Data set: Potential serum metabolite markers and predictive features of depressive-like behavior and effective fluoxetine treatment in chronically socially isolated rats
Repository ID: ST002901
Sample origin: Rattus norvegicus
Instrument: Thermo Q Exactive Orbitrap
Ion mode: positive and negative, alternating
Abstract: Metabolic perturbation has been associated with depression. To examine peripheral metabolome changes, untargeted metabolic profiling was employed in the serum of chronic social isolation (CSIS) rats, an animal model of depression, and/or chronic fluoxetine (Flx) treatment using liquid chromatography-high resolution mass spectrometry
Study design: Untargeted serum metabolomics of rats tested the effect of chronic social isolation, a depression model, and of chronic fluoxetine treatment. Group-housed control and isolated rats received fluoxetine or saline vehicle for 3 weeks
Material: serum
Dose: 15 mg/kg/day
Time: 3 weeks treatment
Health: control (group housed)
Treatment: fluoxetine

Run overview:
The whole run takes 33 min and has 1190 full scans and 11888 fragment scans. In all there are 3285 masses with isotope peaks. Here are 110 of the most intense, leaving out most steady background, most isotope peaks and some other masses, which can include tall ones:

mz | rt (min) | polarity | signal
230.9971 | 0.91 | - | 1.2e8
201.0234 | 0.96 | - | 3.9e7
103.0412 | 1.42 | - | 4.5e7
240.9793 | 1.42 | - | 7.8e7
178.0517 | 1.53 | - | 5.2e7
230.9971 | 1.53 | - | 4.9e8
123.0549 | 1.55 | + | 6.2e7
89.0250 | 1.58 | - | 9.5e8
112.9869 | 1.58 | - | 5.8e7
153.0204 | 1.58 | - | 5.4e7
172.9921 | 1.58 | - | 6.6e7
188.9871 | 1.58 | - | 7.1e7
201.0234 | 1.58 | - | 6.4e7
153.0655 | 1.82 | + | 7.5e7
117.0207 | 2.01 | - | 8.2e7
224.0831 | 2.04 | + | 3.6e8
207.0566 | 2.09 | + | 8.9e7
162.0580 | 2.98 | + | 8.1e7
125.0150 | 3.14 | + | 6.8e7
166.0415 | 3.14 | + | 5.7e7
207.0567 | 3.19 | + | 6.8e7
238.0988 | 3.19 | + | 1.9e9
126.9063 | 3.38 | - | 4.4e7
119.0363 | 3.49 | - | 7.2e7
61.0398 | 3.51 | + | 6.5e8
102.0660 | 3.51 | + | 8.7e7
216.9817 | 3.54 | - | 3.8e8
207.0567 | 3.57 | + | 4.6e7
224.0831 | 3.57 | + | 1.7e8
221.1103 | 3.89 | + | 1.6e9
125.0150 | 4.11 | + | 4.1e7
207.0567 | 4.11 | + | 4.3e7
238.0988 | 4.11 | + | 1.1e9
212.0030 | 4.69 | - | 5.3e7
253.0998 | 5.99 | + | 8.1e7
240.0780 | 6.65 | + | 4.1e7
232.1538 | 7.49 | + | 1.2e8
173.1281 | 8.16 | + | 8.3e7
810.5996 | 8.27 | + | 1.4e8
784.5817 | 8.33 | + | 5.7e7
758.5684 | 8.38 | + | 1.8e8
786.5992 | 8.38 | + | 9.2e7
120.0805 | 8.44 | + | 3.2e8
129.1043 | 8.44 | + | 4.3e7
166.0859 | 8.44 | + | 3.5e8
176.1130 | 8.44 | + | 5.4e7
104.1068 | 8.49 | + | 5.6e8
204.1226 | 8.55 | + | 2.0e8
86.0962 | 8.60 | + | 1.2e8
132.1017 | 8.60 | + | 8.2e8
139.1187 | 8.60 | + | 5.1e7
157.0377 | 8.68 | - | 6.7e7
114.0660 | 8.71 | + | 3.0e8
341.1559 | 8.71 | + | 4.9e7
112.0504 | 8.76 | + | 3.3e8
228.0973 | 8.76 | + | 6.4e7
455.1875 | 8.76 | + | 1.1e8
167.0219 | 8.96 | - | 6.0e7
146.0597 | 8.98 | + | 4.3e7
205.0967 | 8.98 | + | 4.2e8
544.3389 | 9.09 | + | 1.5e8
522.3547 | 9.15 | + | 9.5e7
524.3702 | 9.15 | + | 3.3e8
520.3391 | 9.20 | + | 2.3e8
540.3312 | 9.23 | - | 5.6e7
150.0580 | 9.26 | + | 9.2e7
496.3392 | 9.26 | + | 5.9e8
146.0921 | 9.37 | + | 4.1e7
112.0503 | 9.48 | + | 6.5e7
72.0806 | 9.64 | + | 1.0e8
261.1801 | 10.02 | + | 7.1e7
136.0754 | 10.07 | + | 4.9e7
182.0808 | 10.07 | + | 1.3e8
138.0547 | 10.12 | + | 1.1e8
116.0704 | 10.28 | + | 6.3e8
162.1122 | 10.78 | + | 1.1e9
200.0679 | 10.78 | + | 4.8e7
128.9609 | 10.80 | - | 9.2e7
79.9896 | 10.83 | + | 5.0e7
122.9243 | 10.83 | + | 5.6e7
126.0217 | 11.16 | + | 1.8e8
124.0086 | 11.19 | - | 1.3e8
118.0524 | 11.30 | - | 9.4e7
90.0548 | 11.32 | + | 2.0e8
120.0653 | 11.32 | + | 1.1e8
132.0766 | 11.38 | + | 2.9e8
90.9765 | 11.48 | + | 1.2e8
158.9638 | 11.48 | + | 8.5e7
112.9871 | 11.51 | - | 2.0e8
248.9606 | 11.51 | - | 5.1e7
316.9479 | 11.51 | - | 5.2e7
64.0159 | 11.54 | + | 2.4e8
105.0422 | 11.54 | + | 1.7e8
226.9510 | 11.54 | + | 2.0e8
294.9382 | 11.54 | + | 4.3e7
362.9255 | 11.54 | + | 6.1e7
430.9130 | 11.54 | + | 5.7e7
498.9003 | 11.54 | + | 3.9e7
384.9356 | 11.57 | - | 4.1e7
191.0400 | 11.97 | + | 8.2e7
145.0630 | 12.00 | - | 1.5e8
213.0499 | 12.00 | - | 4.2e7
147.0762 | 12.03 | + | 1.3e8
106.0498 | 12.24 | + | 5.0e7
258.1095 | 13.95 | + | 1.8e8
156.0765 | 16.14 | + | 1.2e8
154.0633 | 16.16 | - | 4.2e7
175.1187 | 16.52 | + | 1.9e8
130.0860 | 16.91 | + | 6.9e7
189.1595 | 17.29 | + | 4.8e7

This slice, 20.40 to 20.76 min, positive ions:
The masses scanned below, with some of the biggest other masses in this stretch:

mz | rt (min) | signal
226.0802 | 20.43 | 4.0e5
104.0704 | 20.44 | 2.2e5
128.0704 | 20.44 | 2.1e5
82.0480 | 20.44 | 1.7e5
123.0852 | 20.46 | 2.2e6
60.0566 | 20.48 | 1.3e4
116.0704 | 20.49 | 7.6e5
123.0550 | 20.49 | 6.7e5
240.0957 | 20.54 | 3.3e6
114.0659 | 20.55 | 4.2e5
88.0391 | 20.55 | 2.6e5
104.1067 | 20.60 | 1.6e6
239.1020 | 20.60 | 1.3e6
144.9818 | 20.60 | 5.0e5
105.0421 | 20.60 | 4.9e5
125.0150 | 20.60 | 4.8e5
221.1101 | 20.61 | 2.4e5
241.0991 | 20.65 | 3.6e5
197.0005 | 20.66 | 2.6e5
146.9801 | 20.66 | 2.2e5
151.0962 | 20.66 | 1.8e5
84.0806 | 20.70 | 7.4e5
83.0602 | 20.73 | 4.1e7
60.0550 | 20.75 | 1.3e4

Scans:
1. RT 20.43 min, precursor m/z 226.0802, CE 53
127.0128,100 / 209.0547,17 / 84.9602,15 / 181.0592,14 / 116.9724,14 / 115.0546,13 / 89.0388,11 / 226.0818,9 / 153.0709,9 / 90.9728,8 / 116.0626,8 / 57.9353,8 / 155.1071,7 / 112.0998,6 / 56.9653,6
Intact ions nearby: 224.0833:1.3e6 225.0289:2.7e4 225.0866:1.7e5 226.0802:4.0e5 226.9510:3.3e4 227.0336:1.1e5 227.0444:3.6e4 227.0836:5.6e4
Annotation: Ion formula C12H15ClNO+; adduct and structure open. The selected precursor is its M+2 isotope peak.

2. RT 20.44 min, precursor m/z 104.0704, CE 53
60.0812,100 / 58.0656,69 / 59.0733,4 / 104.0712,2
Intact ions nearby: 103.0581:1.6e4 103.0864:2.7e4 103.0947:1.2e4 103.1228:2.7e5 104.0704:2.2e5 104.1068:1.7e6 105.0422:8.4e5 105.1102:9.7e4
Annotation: Ion C4H10NO2+, likely [M+H]+ of C4H9NO2; structure open. The spectrum may be mixed.
Annotated peaks:
58.0656: C3H8N+
60.0812: C3H10N+
104.0712: precursor

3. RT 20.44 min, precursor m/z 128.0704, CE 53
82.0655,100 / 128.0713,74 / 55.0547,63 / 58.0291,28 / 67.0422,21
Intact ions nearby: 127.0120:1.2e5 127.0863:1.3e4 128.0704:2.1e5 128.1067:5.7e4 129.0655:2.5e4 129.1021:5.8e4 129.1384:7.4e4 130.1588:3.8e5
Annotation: Ion C6H10NO2+, likely [M+H]+ of C6H9NO2; structure open.
Annotated peaks:
55.0547: C4H7+
58.0291: C2H4NO+
82.0655: C5H8N+
128.0713: precursor
Ranked candidates for C6H9NO2 [M+H]+:
Baikiain, O=C(O)C1CC=CCN1: 7%
4-Methylene-proline, C=C1CNC(C(=O)O)C1: 6%
4-methyl-2-pyrroline-5-carboxylic acid, CC1C=CNC1C(=O)O: 5%
something else: 82%

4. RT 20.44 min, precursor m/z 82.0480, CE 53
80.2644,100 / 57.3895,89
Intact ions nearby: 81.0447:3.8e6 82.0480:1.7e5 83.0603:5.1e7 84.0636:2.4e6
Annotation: Best ion formula, uncertain: C4H5N2+. The selected precursor is its M+1 isotope peak.

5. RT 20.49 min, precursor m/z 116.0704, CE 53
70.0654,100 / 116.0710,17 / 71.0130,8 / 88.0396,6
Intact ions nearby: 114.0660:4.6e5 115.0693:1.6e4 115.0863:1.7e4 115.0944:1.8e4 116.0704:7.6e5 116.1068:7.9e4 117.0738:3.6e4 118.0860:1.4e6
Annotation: Tentatively Proline, O=C(O)C1CCCN1 (C5H9NO2, [M+H]+).
Annotated peaks:
70.0654: C4H8N+
71.0130: C3H3O2+
88.0396: C3H6NO2+
116.0710: precursor
Ranked candidates for C5H9NO2 [M+H]+:
Proline, O=C(O)C1CCCN1: 59%
something else: 41%

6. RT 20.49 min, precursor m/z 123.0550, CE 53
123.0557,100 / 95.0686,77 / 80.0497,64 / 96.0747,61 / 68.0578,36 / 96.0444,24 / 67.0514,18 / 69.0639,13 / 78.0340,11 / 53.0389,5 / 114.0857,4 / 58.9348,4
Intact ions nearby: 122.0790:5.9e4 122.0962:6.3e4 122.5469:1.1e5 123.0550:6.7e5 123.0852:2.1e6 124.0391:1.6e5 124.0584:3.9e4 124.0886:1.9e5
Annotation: Ion formula C6H7N2O+; adduct and structure open. The spectrum may be mixed.

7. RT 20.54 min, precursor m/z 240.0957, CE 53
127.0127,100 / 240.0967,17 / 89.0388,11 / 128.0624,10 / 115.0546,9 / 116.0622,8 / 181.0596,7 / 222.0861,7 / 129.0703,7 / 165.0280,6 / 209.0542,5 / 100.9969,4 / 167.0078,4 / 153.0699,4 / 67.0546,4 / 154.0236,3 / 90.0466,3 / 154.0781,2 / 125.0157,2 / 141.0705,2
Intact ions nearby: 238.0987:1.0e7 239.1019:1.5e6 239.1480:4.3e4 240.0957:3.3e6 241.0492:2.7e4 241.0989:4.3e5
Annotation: Ion formula C13H17ClNO+; adduct and structure open. The selected precursor is its M+2 isotope peak.

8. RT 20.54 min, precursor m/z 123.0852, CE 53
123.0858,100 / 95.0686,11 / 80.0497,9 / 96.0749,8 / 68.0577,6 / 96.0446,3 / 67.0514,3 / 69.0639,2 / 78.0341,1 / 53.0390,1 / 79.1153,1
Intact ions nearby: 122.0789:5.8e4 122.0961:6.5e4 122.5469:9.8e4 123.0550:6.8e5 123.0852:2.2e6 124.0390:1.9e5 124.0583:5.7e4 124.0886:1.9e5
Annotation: Mass differences fit HCN to 96.0749. No formula scored well. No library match.

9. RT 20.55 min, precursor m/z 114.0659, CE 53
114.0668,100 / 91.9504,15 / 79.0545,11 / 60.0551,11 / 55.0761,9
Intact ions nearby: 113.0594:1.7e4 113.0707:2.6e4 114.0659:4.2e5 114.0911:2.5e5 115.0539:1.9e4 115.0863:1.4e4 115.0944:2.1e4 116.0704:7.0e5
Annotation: Ion formula C4H8N3O+; adduct and structure open. A better scan would help confirm this.

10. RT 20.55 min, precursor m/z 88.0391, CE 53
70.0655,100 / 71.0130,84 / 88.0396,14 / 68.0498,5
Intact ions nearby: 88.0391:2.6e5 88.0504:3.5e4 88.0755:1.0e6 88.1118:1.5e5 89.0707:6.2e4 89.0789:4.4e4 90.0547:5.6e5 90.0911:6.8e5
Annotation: Ion formula C3H6NO2+; adduct and structure open. The spectrum may be mixed.

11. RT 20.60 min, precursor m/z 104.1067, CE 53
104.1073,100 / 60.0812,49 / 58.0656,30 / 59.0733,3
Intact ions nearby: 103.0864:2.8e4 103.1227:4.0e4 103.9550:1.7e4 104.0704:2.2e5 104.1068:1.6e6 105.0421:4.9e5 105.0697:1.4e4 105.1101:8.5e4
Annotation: Tentatively Choline, C[N+](C)(C)CCO (C5H14NO, [M]+). Likely class: Organonitrogen compounds.
Annotated peaks:
58.0656: C3H8N+
60.0812: C3H10N+
104.1073: precursor
Ranked candidates for C5H14NO [M]+:
Choline, C[N+](C)(C)CCO: 67%
something else: 33%

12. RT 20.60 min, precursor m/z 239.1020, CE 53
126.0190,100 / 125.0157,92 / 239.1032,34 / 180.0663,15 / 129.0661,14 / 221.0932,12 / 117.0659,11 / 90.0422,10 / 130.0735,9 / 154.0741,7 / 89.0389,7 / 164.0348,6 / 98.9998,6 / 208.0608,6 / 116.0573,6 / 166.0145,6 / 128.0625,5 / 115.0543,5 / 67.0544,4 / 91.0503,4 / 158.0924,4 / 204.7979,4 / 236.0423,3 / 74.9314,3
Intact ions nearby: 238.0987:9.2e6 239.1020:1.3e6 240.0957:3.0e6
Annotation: Ion formula C13H17ClNO+; adduct and structure open. The selected precursor is its M+1 isotope peak.

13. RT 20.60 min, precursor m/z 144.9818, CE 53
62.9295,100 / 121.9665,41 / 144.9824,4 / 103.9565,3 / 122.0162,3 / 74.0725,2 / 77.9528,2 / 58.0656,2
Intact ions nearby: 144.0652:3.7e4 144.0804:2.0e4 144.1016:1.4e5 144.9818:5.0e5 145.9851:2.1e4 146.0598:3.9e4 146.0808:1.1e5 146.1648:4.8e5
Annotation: Reads as inorganic or metal-containing ion.

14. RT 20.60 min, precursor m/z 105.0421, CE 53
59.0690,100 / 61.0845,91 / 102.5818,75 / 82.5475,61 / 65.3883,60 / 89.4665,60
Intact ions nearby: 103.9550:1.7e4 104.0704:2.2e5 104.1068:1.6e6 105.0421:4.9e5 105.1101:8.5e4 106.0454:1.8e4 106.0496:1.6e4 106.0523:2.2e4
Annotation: Ion formula C4H6N2Na+; adduct and structure open. Another ion of the same compound would help confirm this. Much of the strong signal is not assigned to this ion.

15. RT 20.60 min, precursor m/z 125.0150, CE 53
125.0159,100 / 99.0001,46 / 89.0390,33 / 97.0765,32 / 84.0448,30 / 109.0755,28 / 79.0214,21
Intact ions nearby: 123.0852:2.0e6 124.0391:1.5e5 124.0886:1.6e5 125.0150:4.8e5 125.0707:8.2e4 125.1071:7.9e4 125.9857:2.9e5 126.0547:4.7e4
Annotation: Ion formula C7H6Cl+; adduct and structure open. A better scan would help confirm this.

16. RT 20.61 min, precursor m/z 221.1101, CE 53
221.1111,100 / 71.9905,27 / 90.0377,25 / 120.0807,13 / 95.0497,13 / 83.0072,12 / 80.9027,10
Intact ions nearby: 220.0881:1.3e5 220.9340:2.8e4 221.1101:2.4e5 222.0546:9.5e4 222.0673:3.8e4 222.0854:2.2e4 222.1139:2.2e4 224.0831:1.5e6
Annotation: Tentatively Xylazine, Cc1cccc(C)c1NC1=NCCCS1 (C12H16N2S, [M+H]+).
Annotated peaks:
71.9905: C2H2NS+
90.0377: C3H8NS+
120.0807: C8H10N+
221.1111: precursor
Ranked candidates for C12H16N2S [M+H]+:
Xylazine, Cc1cccc(C)c1NC1=NCCCS1: 64%
something else: 36%

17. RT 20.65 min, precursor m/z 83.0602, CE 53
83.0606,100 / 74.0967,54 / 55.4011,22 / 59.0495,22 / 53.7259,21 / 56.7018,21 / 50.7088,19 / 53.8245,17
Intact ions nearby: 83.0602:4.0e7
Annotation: Ion formula C4H7N2+; adduct and structure open. A better scan would help confirm this. Much of the strong signal is not assigned to this ion.

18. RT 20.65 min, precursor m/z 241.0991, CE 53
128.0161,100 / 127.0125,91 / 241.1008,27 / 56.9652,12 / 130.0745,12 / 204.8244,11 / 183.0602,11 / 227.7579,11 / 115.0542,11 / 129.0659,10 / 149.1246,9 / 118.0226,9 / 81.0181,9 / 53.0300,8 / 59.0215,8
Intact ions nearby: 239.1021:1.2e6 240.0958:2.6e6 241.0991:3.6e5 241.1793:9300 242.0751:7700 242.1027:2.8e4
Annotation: No formula scored well. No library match.

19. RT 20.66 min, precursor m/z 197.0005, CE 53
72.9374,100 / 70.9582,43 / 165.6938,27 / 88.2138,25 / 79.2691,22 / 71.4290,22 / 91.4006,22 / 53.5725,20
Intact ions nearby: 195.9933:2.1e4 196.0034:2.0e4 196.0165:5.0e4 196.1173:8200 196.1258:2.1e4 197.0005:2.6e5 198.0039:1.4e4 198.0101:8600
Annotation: Reads as inorganic or metal-containing ion. A better scan would help confirm this.

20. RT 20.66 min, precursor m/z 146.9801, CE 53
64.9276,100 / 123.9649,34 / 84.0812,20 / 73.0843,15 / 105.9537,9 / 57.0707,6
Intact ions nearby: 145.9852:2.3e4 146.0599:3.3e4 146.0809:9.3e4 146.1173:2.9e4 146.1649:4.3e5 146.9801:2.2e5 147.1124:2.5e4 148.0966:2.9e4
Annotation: Reads as inorganic or metal-containing ion.

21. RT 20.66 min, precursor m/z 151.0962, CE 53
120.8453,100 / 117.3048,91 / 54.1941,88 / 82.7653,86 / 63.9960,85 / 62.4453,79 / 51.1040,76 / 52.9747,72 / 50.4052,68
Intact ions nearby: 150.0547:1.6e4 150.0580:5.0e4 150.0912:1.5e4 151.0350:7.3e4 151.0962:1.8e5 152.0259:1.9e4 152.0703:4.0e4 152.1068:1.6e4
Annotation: Best ion formula, uncertain: C6H15O4+. Much of the strong signal is not assigned to this ion.

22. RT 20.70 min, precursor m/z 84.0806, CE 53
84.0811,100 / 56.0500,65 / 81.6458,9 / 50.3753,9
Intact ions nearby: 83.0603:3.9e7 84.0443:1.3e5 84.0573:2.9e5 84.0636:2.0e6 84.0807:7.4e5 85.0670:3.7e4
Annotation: Ion formula C5H10N+; adduct and structure open. A better scan would help confirm this. The spectrum may be mixed.
Annotated peaks:
56.0500: C3H6N+
84.0811: precursor
Ranked candidates for C5H11NO [M+H-H2O]+:
N-Butylformamide, CCCCNC=O: 16%
Diethylformamide, CCN(C=O)CC: 3%
something else: 81%

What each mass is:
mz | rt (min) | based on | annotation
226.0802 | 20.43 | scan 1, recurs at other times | perhaps an isotope peak of C12H15ClNO+ (perhaps background, or a peak's tail)
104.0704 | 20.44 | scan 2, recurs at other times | probably C4H9NO2 [M+H]+ (the spectrum may be mixed) (perhaps background, or a peak's tail)
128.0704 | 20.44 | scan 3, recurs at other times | probably C6H9NO2 [M+H]+ (perhaps background, or a peak's tail)
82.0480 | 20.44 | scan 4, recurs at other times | perhaps an isotope peak of C4H5N2+ (perhaps background, or a peak's tail)
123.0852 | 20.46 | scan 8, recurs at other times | unassigned (perhaps background, or a peak's tail)
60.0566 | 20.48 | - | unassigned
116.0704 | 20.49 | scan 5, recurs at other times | tentatively Proline, C5H9NO2 [M+H]+ (perhaps background, or a peak's tail)
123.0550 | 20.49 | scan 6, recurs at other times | probably C6H7N2O+ (the spectrum may be mixed) (perhaps background, or a peak's tail)
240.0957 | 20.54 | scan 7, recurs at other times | perhaps an isotope peak of C13H17ClNO+ (perhaps background, or a peak's tail)
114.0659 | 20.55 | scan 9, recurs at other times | probably C4H8N3O+ (perhaps background, or a peak's tail)
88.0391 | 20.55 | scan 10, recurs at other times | probably C3H6NO2+ (the spectrum may be mixed) (perhaps background, or a peak's tail)
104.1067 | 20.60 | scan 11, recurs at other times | tentatively Choline, C5H14NO [M]+ (perhaps background, or a peak's tail)
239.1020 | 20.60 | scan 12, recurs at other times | perhaps an isotope peak of C13H17ClNO+ (perhaps background, or a peak's tail)
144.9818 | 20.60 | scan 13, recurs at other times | probably an inorganic or metal-containing ion (perhaps background, or a peak's tail)
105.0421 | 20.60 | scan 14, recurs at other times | probably C4H6N2Na+ (the spectrum may be mixed) (perhaps background, or a peak's tail)
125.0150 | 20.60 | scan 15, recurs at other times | probably C7H6Cl+ (perhaps background, or a peak's tail)
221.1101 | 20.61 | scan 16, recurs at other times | tentatively Xylazine, C12H16N2S [M+H]+ (perhaps background, or a peak's tail)
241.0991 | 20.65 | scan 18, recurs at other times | unassigned (perhaps background, or a peak's tail)
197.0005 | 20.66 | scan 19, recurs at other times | probably an inorganic or metal-containing ion (perhaps background, or a peak's tail)
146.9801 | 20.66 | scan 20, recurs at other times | probably an inorganic or metal-containing ion (perhaps background, or a peak's tail)
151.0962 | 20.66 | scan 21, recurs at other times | tentatively C6H15O4+ (the spectrum may be mixed) (perhaps background, or a peak's tail)
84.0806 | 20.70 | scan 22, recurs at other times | probably C5H10N+ (the spectrum may be mixed) (perhaps background, or a peak's tail)
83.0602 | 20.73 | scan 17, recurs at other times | probably C4H7N2+ (the spectrum may be mixed) (perhaps background, or a peak's tail)
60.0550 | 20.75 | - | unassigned